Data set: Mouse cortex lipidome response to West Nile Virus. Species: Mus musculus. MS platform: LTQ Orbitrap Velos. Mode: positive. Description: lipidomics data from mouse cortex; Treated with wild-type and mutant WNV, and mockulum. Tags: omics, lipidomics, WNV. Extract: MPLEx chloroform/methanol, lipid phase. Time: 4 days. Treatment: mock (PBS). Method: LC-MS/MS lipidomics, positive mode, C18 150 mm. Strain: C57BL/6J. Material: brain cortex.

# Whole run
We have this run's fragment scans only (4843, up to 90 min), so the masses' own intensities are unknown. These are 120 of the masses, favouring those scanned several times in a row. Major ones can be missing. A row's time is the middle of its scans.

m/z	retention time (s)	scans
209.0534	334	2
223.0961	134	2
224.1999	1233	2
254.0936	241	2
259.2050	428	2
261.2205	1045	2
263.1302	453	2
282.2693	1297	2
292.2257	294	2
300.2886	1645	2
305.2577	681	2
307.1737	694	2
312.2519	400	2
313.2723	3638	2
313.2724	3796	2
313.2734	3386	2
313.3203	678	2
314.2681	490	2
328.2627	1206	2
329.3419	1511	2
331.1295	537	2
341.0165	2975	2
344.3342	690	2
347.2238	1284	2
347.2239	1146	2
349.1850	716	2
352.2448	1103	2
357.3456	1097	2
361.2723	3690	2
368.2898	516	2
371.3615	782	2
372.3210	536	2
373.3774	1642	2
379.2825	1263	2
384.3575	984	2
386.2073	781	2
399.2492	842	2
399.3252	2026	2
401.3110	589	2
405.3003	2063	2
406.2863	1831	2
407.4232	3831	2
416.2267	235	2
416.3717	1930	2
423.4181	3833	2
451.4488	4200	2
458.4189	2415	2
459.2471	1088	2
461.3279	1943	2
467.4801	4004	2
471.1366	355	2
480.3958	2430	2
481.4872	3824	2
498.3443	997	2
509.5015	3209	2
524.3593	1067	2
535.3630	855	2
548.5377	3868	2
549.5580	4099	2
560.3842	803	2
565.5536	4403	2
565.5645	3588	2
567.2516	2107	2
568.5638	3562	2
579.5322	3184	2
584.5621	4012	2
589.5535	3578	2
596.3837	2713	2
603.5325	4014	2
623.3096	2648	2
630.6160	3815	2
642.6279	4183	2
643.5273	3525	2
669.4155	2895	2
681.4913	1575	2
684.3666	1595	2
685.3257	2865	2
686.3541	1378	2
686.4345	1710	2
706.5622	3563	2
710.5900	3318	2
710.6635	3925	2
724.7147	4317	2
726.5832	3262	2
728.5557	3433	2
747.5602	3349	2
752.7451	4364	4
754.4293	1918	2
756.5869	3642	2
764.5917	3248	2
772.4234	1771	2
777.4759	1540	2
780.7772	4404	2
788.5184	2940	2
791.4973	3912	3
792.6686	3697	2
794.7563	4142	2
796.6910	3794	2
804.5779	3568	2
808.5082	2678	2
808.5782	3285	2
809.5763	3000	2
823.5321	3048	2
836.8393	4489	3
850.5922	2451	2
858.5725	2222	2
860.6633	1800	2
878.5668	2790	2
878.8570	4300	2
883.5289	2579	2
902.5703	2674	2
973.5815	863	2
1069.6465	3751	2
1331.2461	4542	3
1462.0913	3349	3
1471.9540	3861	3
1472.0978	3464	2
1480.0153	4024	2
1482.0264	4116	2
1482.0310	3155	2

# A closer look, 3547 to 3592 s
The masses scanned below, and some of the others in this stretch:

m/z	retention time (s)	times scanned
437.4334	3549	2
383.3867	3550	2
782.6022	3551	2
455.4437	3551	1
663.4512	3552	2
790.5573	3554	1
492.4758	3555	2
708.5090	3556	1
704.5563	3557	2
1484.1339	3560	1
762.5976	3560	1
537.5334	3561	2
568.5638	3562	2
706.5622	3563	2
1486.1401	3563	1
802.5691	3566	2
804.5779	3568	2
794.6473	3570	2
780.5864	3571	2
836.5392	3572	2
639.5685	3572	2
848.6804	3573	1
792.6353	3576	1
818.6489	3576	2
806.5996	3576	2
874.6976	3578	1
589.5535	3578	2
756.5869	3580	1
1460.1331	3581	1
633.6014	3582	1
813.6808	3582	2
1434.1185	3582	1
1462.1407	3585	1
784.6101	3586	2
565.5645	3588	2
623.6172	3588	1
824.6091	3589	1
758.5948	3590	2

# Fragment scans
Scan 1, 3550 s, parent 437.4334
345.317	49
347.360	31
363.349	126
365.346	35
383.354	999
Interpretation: Best ion formula, uncertain: C29H57O2+. Another ion of the same compound would help confirm this. Much of the strong signal is not assigned to this ion.

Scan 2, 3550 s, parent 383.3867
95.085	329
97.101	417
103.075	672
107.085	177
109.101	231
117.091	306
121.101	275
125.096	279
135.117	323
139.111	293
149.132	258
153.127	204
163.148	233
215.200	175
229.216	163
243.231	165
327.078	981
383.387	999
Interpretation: C25H51O2+; most likely C25H50O2 as [M+H]+. No structure assigned. (p = 0.87). Class: Fatty Acyls.
Fragment ions: m/z 95.085 C7H11+; m/z 97.101 C7H13+; m/z 103.075 C5H11O2+; m/z 107.085 C8H11+; m/z 109.101 C8H13+; m/z 117.091 C6H13O2+; m/z 121.101 C9H13+; m/z 125.096 C8H13O+; m/z 135.117 C10H15+; m/z 139.111 C9H15O+; m/z 149.132 C11H17+; m/z 153.127 C10H17O+; m/z 163.148 C12H19+; m/z 215.200 C13H27O2+; m/z 229.216 C14H29O2+; m/z 243.231 C15H31O2+; m/z 383.387 C25H51O2+ (precursor)
Chance of each structure for C25H50O2 [M+H]+: Methyl tetracosanoate, CCCCCCCCCCCCCCCCCCCCCCCC(=O)OC: 0.38; not listed: 0.62

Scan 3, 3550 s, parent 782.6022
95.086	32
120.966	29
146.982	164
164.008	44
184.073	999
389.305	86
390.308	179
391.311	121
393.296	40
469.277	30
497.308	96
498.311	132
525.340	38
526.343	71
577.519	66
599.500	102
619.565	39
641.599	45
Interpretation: Best ion formula, uncertain: C45H85NO7P+. This scan alone may not settle the call. (p = 0.71).
Fragment ions: m/z 184.073 C5H15NO4P+; m/z 389.305 C25H41O3+; m/z 498.311 C27H47O6P+•; m/z 577.519 C37H69O4+; m/z 599.500 C39H67O4+; m/z 641.599 C40H82O3P+

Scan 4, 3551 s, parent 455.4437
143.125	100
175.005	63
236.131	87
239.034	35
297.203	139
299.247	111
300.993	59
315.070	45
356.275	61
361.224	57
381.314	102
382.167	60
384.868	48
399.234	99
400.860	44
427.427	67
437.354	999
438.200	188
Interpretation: Best ion formula, uncertain: C29H59O3+. This scan alone may not settle the call.

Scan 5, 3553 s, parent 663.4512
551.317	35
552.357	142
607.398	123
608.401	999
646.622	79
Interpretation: Ion formula C42H64O4P+; adduct and structure open. This scan alone may not settle the call.

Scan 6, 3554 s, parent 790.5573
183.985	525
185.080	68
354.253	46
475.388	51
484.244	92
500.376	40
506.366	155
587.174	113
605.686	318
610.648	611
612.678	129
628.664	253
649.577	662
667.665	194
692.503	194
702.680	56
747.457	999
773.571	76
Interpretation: Best ion formula, uncertain: C42H81NO10P+. Much of the strong signal is not assigned to this ion.

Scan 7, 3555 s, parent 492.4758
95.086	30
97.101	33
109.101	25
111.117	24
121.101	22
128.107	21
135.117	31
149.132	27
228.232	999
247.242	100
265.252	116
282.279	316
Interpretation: C32H62NO2+; most likely C32H61NO2 as [M+H]+. No structure assigned. (p = 0.80). Class: Fatty Acyls.
Fragment ions: m/z 228.232 C14H30NO+; m/z 247.242 C18H31+; m/z 265.252 C18H33O+; m/z 282.279 C18H36NO+
Chance of each structure for C32H61NO2 [M+H]+: CCCCCCCCC=CCCCCCCCC(=O)NC(=O)CCCCCCCCCCCCC (in silico): 0.20; not listed: 0.80

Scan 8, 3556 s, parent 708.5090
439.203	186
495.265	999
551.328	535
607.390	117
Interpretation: Tentative formulas, best first: C44H71NO4P+ 0.14.

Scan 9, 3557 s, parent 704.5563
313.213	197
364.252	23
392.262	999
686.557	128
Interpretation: Ion formula C39H79NO7P+; adduct and structure open. This scan alone may not settle the call.

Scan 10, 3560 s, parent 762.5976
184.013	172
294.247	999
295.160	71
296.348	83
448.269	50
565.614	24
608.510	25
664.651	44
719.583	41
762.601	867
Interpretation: Best ion formula, uncertain: C42H85NO8P+. (p = 0.71)

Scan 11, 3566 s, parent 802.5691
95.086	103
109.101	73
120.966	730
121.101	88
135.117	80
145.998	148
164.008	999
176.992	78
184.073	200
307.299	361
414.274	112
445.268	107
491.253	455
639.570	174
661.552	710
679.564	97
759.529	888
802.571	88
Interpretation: Best ion formula, uncertain: C45H82NNaO7P+. (p = 0.88). Class: Glycerophospholipids.
Fragment ions: m/z 95.086 C7H11+; m/z 109.101 C8H13+; m/z 121.101 C9H13+; m/z 135.117 C10H15+; m/z 145.998 C2H6NNaO3P+; m/z 164.008 C2H8NNaO4P+; m/z 176.992 C3H7NaO5P+; m/z 307.299 C21H39O+; m/z 414.274 C20H42NNaO4P+; m/z 445.268 C21H43NaO6P+; m/z 491.253 C25H41NaO6P+; m/z 661.552 C43H74NaO3+; m/z 759.529 C43H77NaO7P+ (loss of C2H5N); m/z 802.571 C45H82NNaO7P+ (precursor)

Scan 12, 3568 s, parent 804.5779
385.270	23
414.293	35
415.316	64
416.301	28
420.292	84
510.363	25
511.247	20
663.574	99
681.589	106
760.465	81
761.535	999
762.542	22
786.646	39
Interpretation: A weak lead: PE O-40:5, C45H82NO7P, [M+Na]+. The selected precursor is its M+2 isotope peak. (p = 0.51)

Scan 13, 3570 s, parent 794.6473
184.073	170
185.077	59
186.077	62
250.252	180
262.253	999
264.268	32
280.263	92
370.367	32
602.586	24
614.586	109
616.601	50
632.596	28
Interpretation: A weak lead: HexCer 41:3;O2, C47H87NO8, [M+H]+. (p = 0.50).
Fragment ions: m/z 250.252 C17H32N+; m/z 262.253 C18H32N+; m/z 280.263 C18H34NO+; m/z 614.586 C41H76NO2+; m/z 616.601 C41H78NO2+

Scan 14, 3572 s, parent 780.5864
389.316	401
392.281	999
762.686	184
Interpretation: Best ion formula, uncertain: C45H83NO7P+.
Fragment ions: m/z 392.281 C23H38NO4+

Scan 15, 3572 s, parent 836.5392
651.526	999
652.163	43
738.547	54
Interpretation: Best ion formula, uncertain: C46H79NO10P+. (p = 0.75) Class: Glycerophospholipids.

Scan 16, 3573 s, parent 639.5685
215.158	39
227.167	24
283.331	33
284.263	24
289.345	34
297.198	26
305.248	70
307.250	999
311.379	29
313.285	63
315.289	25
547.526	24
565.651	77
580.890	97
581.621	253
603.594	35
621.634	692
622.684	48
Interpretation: Best ion formula, uncertain: C43H75O3+. This scan alone may not settle the call. Much of the strong signal is not assigned to this ion.

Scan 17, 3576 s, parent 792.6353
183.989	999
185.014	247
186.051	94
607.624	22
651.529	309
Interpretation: Best ion formula, uncertain: C44H89NO8P+. The selected precursor is its M+2 isotope peak.

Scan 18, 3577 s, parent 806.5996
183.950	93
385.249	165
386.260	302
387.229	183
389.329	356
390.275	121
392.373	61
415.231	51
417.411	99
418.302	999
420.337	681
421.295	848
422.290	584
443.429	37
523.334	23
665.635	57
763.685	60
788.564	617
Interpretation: Best ion formula, uncertain: C47H85NO7P+. This scan alone may not settle the call.

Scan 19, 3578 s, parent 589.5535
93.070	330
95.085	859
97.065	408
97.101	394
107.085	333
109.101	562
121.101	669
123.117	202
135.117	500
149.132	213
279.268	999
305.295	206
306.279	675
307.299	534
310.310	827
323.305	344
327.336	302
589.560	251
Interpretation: Best ion formula, uncertain: C39H73O3+. (p = 0.59).
Fragment ions: m/z 93.070 C7H9+; m/z 95.085 C7H11+; m/z 97.065 C6H9O+; m/z 97.101 C7H13+; m/z 107.085 C8H11+; m/z 109.101 C8H13+; m/z 121.101 C9H13+; m/z 123.117 C9H15+; m/z 135.117 C10H15+; m/z 149.132 C11H17+; m/z 279.268 C19H35O+; m/z 307.299 C21H39O+; m/z 589.560 C39H73O3+ (precursor)

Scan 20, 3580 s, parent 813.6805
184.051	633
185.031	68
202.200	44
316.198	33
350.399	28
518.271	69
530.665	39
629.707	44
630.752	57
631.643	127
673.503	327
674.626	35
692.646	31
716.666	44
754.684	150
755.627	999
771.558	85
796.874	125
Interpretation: [M+H]+ of SM 42:2;O2, C47H93N2O6P. This scan alone may not settle the call. (p = 0.91).
Fragment ions: m/z 716.666 C43H91NO4P+ (loss of C4H3NO2); m/z 754.684 C46H93NO4P+ (loss of CHNO2); m/z 755.627 C45H88O6P+ (loss of C2H6N2)

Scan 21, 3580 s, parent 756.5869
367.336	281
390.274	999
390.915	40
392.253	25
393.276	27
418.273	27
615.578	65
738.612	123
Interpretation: Ion formula C43H83NO7P+; adduct and structure open. This scan alone may not settle the call.

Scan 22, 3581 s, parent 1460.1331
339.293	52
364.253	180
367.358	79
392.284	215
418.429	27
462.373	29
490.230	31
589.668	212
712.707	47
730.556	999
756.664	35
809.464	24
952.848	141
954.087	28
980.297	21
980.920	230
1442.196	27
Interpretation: Best ion formula, uncertain: C82H161N2O14P2+. Another ion of the same compound would help confirm this. Much of the strong signal is not assigned to this ion.

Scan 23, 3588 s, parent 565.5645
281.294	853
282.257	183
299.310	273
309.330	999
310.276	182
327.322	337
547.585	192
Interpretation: Best ion formula, uncertain: C36H73N2O2+. Much of the strong signal is not assigned to this ion.

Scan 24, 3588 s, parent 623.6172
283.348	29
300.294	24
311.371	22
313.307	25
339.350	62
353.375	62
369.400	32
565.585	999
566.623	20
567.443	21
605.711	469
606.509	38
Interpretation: Likely inorganic or metal-containing ion. This scan alone may not settle the call. (p = 0.78)

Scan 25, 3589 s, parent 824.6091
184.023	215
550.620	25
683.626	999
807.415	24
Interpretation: Best ion formula, uncertain: C47H87NO8P+. (p = 0.75). Class: Glycerophospholipids. This scan alone may not settle the call.
Fragment ions: m/z 184.023 C7H6NO5+

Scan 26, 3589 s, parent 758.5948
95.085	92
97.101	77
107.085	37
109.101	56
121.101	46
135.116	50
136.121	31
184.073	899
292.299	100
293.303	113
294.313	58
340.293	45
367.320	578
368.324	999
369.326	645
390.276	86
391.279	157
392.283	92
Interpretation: Fragments with one fitting formula: 135.116 C10H15+, 109.101 C8H13+, 97.101 C7H13+, 95.085 C7H11+.

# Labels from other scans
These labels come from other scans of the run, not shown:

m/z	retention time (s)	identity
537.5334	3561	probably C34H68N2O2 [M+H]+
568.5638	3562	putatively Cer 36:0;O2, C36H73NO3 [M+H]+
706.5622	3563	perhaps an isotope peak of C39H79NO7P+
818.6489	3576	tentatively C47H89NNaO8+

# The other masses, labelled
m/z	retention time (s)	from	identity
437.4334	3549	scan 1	tentatively C29H57O2+ (the spectrum may be mixed)
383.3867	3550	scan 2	probably C25H50O2 [M+H]+
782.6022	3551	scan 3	tentatively C45H85NO7P+
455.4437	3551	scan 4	tentatively C29H59O3+
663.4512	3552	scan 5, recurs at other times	probably C42H64O4P+ (perhaps background, or a peak's tail)
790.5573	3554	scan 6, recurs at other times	tentatively C42H81NO10P+ (the spectrum may be mixed) (perhaps background, or a peak's tail)
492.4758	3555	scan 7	probably C32H61NO2 [M+H]+
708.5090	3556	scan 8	unknown
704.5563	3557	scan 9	probably C39H79NO7P+
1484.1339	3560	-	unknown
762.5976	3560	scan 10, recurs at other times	tentatively C42H85NO8P+ (perhaps background, or a peak's tail)
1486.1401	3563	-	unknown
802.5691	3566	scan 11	tentatively C45H82NNaO7P+
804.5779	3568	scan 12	perhaps an isotope peak of C45H82NNaO7P+
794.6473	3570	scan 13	tentatively HexCer 41:3;O2, C47H87NO8 [M+H]+
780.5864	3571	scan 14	tentatively C45H83NO7P+
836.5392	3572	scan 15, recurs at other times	tentatively C46H79NO10P+ (perhaps background, or a peak's tail)
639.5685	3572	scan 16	tentatively C43H75O3+ (the spectrum may be mixed)
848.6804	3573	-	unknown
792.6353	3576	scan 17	perhaps an isotope peak of C44H89NO8P+
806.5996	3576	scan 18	tentatively C47H85NO7P+
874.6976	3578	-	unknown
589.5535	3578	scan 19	tentatively C39H73O3+
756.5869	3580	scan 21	probably C43H83NO7P+
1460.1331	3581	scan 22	tentatively C82H161N2O14P2+ (the spectrum may be mixed)
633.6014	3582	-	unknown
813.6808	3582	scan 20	likely SM 42:2;O2, C47H93N2O6P [M+H]+
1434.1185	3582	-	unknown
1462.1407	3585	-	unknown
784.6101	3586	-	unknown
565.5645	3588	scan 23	tentatively C36H73N2O2+ (the spectrum may be mixed)
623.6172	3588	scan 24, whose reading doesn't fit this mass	unknown
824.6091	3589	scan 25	tentatively C47H87NO8P+
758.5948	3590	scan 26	unknown